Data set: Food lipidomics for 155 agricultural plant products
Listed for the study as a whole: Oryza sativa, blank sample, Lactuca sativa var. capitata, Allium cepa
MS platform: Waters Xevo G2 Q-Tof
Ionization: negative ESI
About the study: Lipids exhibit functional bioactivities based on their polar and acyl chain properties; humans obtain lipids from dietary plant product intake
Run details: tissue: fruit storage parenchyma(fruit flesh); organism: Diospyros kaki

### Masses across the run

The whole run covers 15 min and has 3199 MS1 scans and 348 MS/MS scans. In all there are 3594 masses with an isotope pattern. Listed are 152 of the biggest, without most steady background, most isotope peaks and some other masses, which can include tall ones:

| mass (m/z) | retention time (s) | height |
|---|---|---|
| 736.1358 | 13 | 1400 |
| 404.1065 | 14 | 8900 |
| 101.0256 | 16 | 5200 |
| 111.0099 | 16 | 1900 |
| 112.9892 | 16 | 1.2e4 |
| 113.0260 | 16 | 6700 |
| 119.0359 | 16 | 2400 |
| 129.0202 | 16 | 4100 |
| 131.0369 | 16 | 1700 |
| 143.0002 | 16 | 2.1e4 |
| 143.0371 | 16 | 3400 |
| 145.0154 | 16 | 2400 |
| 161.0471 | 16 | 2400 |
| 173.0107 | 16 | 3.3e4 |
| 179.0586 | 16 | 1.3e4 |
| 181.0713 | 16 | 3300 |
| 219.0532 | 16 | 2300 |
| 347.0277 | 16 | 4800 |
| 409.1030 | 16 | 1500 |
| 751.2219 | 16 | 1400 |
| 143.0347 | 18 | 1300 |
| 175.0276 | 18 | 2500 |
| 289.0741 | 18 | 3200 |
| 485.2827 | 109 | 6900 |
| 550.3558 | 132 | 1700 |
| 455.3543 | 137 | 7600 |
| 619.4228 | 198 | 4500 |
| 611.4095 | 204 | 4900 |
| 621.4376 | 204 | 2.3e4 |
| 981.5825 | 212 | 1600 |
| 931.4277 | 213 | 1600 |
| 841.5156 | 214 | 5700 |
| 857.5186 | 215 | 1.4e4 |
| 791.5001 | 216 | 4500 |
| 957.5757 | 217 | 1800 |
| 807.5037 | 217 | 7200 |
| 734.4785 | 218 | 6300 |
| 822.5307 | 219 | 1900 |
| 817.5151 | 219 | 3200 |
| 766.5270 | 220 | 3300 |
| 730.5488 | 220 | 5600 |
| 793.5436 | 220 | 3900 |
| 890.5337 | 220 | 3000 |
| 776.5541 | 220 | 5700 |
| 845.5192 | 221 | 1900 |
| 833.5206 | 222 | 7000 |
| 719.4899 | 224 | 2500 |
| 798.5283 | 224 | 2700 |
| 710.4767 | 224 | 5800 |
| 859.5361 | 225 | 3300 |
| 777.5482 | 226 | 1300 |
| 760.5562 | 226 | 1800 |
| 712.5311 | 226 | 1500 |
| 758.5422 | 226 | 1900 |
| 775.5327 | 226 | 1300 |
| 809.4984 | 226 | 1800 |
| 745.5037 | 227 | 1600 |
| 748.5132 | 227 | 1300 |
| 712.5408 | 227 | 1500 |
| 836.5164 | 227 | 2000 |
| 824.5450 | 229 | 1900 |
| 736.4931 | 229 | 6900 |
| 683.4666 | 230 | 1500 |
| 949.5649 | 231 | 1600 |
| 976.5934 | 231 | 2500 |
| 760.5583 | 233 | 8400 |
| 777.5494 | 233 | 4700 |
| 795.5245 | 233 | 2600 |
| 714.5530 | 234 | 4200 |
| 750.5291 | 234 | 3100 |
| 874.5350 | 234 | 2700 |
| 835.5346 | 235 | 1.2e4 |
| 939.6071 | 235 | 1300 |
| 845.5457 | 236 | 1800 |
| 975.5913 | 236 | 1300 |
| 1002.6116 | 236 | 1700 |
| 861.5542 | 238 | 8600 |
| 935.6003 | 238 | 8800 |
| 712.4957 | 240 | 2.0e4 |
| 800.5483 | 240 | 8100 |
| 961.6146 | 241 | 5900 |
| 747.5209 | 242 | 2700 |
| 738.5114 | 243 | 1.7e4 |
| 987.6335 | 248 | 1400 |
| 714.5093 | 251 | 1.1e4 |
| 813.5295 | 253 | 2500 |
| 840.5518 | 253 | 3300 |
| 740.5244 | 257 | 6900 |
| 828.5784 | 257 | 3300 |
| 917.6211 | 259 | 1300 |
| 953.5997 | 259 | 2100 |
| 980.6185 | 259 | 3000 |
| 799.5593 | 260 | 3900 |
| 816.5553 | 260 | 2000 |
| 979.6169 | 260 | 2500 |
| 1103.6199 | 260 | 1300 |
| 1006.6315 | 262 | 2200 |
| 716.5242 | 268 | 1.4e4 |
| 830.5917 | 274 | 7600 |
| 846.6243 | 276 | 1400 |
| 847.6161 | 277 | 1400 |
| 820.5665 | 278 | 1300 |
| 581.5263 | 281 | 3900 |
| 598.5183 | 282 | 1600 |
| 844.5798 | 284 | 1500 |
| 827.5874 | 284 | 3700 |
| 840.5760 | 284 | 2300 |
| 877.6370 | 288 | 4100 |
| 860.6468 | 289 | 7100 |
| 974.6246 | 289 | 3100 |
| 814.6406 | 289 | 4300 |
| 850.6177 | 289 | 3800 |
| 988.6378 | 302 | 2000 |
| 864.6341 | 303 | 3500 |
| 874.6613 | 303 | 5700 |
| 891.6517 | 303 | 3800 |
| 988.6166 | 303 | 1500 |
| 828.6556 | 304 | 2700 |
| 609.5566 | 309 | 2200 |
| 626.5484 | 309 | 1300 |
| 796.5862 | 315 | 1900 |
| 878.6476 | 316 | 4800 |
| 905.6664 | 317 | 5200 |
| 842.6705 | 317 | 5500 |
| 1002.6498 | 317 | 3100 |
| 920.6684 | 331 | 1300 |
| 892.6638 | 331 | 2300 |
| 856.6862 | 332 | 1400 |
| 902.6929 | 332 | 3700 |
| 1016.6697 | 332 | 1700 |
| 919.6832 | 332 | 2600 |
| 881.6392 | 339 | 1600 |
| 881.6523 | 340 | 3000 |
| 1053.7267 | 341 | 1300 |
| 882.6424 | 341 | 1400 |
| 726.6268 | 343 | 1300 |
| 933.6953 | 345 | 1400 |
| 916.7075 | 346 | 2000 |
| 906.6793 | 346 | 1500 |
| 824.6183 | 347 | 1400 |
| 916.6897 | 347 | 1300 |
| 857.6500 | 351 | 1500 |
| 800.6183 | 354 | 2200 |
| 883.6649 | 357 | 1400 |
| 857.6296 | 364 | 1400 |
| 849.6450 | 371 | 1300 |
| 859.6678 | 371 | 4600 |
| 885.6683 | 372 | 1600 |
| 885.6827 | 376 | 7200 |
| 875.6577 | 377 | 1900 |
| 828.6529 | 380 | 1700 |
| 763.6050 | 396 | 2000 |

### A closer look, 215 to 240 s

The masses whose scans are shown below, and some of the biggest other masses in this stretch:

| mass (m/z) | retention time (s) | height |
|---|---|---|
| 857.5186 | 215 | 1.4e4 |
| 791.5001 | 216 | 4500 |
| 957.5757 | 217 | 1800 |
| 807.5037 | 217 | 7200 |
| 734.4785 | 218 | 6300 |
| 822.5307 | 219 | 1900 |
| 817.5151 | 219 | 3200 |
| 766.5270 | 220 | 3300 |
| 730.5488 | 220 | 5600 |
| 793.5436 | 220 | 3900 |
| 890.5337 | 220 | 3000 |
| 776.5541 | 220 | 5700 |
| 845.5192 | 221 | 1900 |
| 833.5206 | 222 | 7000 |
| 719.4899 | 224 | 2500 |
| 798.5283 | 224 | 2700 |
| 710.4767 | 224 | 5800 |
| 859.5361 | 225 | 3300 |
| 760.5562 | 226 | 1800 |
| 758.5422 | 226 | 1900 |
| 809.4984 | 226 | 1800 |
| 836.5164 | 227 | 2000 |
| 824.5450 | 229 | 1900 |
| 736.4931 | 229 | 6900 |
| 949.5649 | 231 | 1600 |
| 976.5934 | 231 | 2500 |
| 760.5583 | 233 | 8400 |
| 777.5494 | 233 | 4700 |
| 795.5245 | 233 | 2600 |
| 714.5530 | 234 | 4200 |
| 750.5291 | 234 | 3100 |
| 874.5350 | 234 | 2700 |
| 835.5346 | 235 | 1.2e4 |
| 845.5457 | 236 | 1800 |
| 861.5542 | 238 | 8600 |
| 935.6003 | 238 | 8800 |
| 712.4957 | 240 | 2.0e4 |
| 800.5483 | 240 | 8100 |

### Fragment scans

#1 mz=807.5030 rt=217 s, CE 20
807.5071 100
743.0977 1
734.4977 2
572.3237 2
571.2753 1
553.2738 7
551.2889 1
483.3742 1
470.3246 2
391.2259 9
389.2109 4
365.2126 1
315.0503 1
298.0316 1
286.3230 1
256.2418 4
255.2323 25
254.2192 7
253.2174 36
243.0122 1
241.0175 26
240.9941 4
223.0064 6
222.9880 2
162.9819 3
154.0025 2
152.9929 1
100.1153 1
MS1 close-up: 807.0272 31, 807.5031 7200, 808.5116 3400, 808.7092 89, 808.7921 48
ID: Ion C41H76O13P-, likely [M-H]- of C41H77O13P; structure open.
Annotated peaks: 241.0175 C6H9O10- | 253.2174 C16H29O2- | 255.2323 C16H31O2- | 553.2738 C25H46O11P- | 807.5071 precursor

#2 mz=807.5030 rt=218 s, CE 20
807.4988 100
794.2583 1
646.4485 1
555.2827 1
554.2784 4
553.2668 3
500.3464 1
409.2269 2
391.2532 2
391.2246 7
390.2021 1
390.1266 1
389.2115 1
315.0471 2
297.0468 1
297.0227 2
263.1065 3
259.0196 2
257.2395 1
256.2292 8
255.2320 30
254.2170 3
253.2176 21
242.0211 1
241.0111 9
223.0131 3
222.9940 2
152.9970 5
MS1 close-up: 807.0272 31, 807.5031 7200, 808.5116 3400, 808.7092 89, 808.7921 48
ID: Level 3: PI 16:0_16:1 | C41H77O13P | [M-H]-.
Annotated peaks: 152.9970 C3H6O5P- | 253.2176 C16H29O2- | 255.2320 C16H31O2- | 807.4988 precursor

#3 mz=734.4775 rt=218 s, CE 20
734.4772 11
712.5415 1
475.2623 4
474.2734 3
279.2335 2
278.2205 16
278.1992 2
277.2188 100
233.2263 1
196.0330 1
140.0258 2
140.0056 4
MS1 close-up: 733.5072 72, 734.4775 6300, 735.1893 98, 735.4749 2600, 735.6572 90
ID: Ion C41H69NO8P-, likely [M-H]- of C41H70NO8P; structure open. Class: Glycerophospholipids.
Annotated peaks: 277.2188 C18H29O2- | 734.4772 precursor

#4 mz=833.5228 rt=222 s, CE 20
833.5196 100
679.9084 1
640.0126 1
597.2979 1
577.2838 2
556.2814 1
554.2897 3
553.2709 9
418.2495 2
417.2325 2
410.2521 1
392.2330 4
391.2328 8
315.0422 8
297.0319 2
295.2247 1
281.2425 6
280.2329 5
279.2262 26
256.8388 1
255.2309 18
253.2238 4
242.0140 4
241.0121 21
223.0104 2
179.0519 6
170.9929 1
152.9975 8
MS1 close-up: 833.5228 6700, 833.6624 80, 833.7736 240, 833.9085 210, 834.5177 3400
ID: Ion C43H78O13P-, likely [M-H]- of C43H79O13P; structure open. Class: Glycerophospholipids.
Annotated peaks: 179.0519 C13H7O- | 223.0104 C6H7O9- | 255.2309 C16H31O2- | 295.2247 C18H31O3- | 391.2328 C19H35O8- | 833.5196 precursor

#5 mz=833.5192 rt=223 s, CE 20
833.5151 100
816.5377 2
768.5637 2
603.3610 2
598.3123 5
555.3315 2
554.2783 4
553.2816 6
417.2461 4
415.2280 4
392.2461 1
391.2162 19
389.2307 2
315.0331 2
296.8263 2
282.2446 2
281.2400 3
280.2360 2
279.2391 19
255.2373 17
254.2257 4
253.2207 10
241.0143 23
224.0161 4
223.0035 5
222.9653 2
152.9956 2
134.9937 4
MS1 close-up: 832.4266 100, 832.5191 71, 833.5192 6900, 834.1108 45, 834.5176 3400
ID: Lipid PI 34:2 (C43H79O13P, [M-H]-); chains and positions are not fixed.
Annotated peaks: 134.9937 C3H3O6- | 152.9956 C3H6O5P- | 222.9653 C5H4O8P- | 603.3610 C31H56O9P- | 833.5151 precursor

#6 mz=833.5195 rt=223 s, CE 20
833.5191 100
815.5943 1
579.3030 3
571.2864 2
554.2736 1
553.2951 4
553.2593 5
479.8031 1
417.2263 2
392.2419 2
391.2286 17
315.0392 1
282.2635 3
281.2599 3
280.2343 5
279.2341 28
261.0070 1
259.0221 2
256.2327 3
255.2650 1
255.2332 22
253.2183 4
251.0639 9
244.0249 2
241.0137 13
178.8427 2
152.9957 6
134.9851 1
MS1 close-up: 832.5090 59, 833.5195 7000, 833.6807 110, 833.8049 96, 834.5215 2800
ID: Level 3: PI 16:0_18:2 | C43H79O13P | [M-H]-.
Annotated peaks: 134.9851 C3H4O4P- | 152.9957 C3H6O5P- | 253.2183 C16H29O2- | 255.2332 C16H31O2- | 279.2341 C18H31O2- | 571.2864 C25H48O12P- | 833.5191 precursor

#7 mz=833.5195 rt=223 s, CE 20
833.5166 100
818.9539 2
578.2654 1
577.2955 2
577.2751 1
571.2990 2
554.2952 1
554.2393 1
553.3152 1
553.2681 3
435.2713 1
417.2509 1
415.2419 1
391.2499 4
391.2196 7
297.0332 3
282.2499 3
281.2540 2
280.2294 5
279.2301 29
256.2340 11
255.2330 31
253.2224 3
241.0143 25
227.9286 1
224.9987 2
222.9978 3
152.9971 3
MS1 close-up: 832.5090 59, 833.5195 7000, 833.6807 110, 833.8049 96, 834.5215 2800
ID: phosphatidylinositol; PI 16:0_18:2; C43H79O13P; [M-H]-. Chain lengths come from the fragments; sn-positions and double-bond positions are open.
Annotated peaks: 152.9971 C3H6O5P- | 255.2330 C16H31O2- | 279.2301 C18H31O2- | 391.2499 C23H35O5- | 571.2990 C29H48O9P- | 577.2955 C24H50O13P- | 833.5166 precursor

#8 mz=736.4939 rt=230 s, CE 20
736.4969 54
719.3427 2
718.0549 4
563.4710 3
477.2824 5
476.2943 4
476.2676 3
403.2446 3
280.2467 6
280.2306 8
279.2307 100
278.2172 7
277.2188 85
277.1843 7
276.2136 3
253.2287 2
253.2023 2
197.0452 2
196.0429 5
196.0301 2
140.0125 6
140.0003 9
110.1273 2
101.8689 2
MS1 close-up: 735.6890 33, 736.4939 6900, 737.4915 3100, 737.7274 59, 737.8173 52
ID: Level 3: PE 18:2_18:3 | C41H72NO8P | [M-H]-. Chain lengths come from the fragments; sn-positions and double-bond positions are open.
Annotated peaks: 277.2188 C18H29O2- | 279.2307 C18H31O2- | 280.2306 C17H30NO2- | 476.2943 C27H43NO4P- | 736.4969 precursor

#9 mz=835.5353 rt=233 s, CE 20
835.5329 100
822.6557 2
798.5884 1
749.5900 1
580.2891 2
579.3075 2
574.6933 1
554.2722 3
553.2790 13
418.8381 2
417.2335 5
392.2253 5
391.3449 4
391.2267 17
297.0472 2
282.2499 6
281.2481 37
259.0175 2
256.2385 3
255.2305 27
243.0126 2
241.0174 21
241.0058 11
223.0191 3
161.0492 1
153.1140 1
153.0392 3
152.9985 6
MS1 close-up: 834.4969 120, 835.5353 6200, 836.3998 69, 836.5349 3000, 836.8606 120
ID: Ion formula C43H80O13P-; adduct and structure open. Class: Glycerophospholipids.
Annotated peaks: 153.0392 C4H9O6- | 241.0174 C6H9O10- | 255.2305 C16H31O2- | 281.2481 C18H33O2- | 553.2790 C25H46O11P- | 835.5329 precursor

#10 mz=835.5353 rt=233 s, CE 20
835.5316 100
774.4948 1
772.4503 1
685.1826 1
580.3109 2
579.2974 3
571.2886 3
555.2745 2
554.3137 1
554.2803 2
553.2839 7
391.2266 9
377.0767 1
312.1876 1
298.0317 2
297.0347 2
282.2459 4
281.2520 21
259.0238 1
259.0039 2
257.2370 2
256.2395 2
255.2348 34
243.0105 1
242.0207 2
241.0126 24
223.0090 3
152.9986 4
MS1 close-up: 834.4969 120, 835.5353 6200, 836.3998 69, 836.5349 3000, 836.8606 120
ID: Fragments are those of a phosphatidylinositol. Mass fits PI 16:0_18:1, C43H81O13P, as [M-H]-. Chain lengths come from the fragments; sn-positions and double-bond positions are open.
Annotated peaks: 223.0090 C6H7O9- | 255.2348 C16H31O2- | 571.2886 C25H48O12P- | 835.5316 precursor

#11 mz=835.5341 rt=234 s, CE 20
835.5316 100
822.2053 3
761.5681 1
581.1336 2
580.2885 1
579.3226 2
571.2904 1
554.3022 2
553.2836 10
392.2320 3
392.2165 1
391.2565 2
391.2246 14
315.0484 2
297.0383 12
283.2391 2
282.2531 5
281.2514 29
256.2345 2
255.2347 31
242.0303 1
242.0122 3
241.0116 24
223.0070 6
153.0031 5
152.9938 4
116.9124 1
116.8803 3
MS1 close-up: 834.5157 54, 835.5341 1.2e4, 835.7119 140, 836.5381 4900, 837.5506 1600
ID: PI 16:0_18:1, C43H81O13P, [M-H]-; phosphatidylinositol by its class-specific fragments.
Annotated peaks: 152.9938 C3H6O5P- | 223.0070 C6H7O9- | 255.2347 C16H31O2- | 835.5316 precursor

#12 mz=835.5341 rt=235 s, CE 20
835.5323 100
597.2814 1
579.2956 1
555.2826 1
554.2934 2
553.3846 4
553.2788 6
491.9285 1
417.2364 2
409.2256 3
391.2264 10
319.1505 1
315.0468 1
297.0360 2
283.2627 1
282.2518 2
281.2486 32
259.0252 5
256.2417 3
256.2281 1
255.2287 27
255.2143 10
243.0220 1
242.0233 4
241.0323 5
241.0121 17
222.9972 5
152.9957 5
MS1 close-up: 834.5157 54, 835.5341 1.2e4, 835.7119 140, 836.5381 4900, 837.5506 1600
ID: Ion C43H80O13P-, likely [M-H]- of C43H81O13P; structure open.
Annotated peaks: 152.9957 C3H6O5P- | 241.0323 C10H9O7- | 255.2143 C19H27- | 259.0252 C13H7O6- | 281.2486 C18H33O2- | 553.2788 C25H46O11P- | 553.3846 C28H58O8P- | 835.5323 precursor

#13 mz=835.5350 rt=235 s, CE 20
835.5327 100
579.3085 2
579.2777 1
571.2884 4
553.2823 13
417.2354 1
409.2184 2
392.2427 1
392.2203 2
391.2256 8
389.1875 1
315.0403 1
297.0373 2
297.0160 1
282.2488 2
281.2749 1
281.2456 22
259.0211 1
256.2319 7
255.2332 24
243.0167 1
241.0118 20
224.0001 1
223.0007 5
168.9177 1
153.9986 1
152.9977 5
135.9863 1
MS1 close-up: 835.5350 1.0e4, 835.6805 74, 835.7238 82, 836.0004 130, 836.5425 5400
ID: [M-H]- of PI 16:0_18:1, C43H81O13P (rule-based lipid annotation). Double-bond positions are not determined.
Annotated peaks: 255.2332 C16H31O2- | 281.2456 C18H33O2- | 571.2884 C25H48O12P- | 579.3085 C24H52O13P- | 835.5327 precursor

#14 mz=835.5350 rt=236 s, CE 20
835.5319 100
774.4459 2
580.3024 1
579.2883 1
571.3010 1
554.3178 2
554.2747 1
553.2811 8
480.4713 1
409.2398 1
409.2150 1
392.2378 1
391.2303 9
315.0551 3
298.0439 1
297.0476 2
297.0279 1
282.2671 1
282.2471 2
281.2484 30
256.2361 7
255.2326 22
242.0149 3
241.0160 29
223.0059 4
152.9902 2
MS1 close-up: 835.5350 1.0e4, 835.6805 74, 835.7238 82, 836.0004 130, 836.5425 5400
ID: Ion formula C43H80O13P-; adduct and structure open. Class: Glycerophospholipids.
Annotated peaks: 255.2326 C16H31O2- | 281.2484 C18H33O2- | 835.5319 precursor

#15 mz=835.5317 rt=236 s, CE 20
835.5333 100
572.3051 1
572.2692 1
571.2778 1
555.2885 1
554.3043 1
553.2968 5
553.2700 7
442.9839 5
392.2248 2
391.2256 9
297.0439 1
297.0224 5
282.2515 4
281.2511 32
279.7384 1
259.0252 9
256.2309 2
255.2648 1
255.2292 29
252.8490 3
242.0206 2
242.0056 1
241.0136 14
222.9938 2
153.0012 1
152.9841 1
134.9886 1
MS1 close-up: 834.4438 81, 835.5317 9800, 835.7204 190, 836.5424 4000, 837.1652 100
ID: The fragments point to phosphatidylinositol: PI 16:0_18:1, C43H81O13P, [M-H]-. Double-bond positions are not determined.
Annotated peaks: 259.0252 C13H7O6- | 281.2511 C18H33O2- | 553.2968 C22H50O13P- | 555.2885 C25H48O11P- | 835.5333 precursor

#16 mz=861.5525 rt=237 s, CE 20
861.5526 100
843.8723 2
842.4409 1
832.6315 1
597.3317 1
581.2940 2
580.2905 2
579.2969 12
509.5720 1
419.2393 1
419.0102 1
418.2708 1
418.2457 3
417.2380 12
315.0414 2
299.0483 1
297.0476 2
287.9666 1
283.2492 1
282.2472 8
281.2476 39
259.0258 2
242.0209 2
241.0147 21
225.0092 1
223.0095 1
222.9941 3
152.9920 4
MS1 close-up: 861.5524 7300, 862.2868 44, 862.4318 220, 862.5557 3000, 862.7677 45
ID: Fragments are those of a phosphatidylinositol. Mass fits PI 18:1_18:1, C45H83O13P, as [M-H]-. Chain lengths come from the fragments; sn-positions and double-bond positions are open.
Annotated peaks: 259.0258 C13H7O6- | 281.2476 C18H33O2- | 861.5526 precursor

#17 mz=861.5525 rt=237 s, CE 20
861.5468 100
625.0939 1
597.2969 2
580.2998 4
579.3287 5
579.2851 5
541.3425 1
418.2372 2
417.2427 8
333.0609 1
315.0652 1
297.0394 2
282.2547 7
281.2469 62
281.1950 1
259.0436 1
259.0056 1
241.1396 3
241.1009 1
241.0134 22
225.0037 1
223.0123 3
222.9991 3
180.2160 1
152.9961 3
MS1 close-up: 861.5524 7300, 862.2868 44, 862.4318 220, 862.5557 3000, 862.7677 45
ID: Level 3: PI 18:1_18:1 | C45H83O13P | [M-H]-.
Annotated peaks: 152.9961 C3H6O5P- | 222.9991 C6H8O7P- | 281.2469 C18H33O2- | 579.3287 C28H52O10P- | 861.5468 precursor

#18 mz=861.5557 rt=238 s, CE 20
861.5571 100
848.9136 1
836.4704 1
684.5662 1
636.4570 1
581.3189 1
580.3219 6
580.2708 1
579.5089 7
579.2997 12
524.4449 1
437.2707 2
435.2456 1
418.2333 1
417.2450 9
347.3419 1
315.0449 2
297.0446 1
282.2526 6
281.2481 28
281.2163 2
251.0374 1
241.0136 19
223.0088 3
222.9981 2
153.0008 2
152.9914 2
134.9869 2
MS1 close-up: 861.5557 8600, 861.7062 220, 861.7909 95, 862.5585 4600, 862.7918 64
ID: Ion C45H82O13P-, likely [M-H]- of C45H83O13P; structure open. Class: Glycerophospholipids.
Annotated peaks: 223.0088 C6H7O9- | 281.2481 C18H33O2- | 861.5571 precursor

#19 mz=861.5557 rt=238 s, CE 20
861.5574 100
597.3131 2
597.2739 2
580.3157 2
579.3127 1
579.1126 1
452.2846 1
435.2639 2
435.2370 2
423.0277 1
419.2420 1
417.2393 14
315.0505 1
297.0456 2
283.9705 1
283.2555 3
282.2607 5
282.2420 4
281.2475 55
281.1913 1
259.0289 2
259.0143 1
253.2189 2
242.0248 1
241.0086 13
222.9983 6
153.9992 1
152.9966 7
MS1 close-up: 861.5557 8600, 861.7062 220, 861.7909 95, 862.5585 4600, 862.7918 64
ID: Ion C45H82O13P-, likely [M-H]- of C45H83O13P; structure open.
Annotated peaks: 152.9966 C3H6O5P- | 281.2475 C18H33O2- | 861.5574 precursor

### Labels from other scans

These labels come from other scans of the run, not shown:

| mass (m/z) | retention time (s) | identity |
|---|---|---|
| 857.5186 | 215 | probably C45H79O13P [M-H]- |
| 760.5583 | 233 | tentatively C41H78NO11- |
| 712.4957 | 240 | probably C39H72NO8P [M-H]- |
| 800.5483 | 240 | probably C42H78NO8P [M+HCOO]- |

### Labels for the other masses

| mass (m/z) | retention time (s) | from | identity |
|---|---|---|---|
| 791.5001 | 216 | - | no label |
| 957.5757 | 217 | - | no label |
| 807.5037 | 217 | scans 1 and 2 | PI 16:0_16:1, C41H77O13P [M-H]- |
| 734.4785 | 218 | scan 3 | probably C41H70NO8P [M-H]- |
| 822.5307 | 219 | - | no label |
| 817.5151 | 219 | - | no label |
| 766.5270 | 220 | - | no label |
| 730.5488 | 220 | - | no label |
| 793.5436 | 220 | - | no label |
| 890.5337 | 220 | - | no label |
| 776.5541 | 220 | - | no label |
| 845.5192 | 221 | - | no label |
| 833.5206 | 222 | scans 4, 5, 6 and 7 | PI 34:2, C43H79O13P [M-H]- |
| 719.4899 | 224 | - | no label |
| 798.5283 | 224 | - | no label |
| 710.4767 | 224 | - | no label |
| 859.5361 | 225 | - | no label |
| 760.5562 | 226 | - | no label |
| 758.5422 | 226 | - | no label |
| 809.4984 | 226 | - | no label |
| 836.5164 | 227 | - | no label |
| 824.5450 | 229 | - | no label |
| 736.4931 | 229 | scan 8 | PE 18:2_18:3, C41H72NO8P [M-H]- |
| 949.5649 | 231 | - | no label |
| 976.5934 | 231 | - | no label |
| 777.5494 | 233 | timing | probably [M+NO3]- of the molecule that gives 760.5583 (tentatively C40H77NO9) |
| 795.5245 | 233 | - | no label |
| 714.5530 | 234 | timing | probably [M-H]- of the molecule that gives 760.5583 (tentatively C40H77NO9) |
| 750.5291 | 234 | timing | probably [M+Cl]- of the molecule that gives 760.5583 (tentatively C40H77NO9) |
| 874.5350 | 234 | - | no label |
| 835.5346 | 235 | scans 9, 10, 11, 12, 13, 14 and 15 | PI 16:0_18:1, C43H81O13P [M-H]- |
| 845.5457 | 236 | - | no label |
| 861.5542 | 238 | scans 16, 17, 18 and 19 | PI 18:1_18:1, C45H83O13P [M-H]- |
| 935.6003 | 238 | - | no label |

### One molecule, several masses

- At 233 s, 4 masses probably come from one molecule, C40H77NO9: 760.5583 [M+HCOO]-, 714.5530 [M-H]-, 750.5291 [M+Cl]- and 777.5494 [M+NO3]-.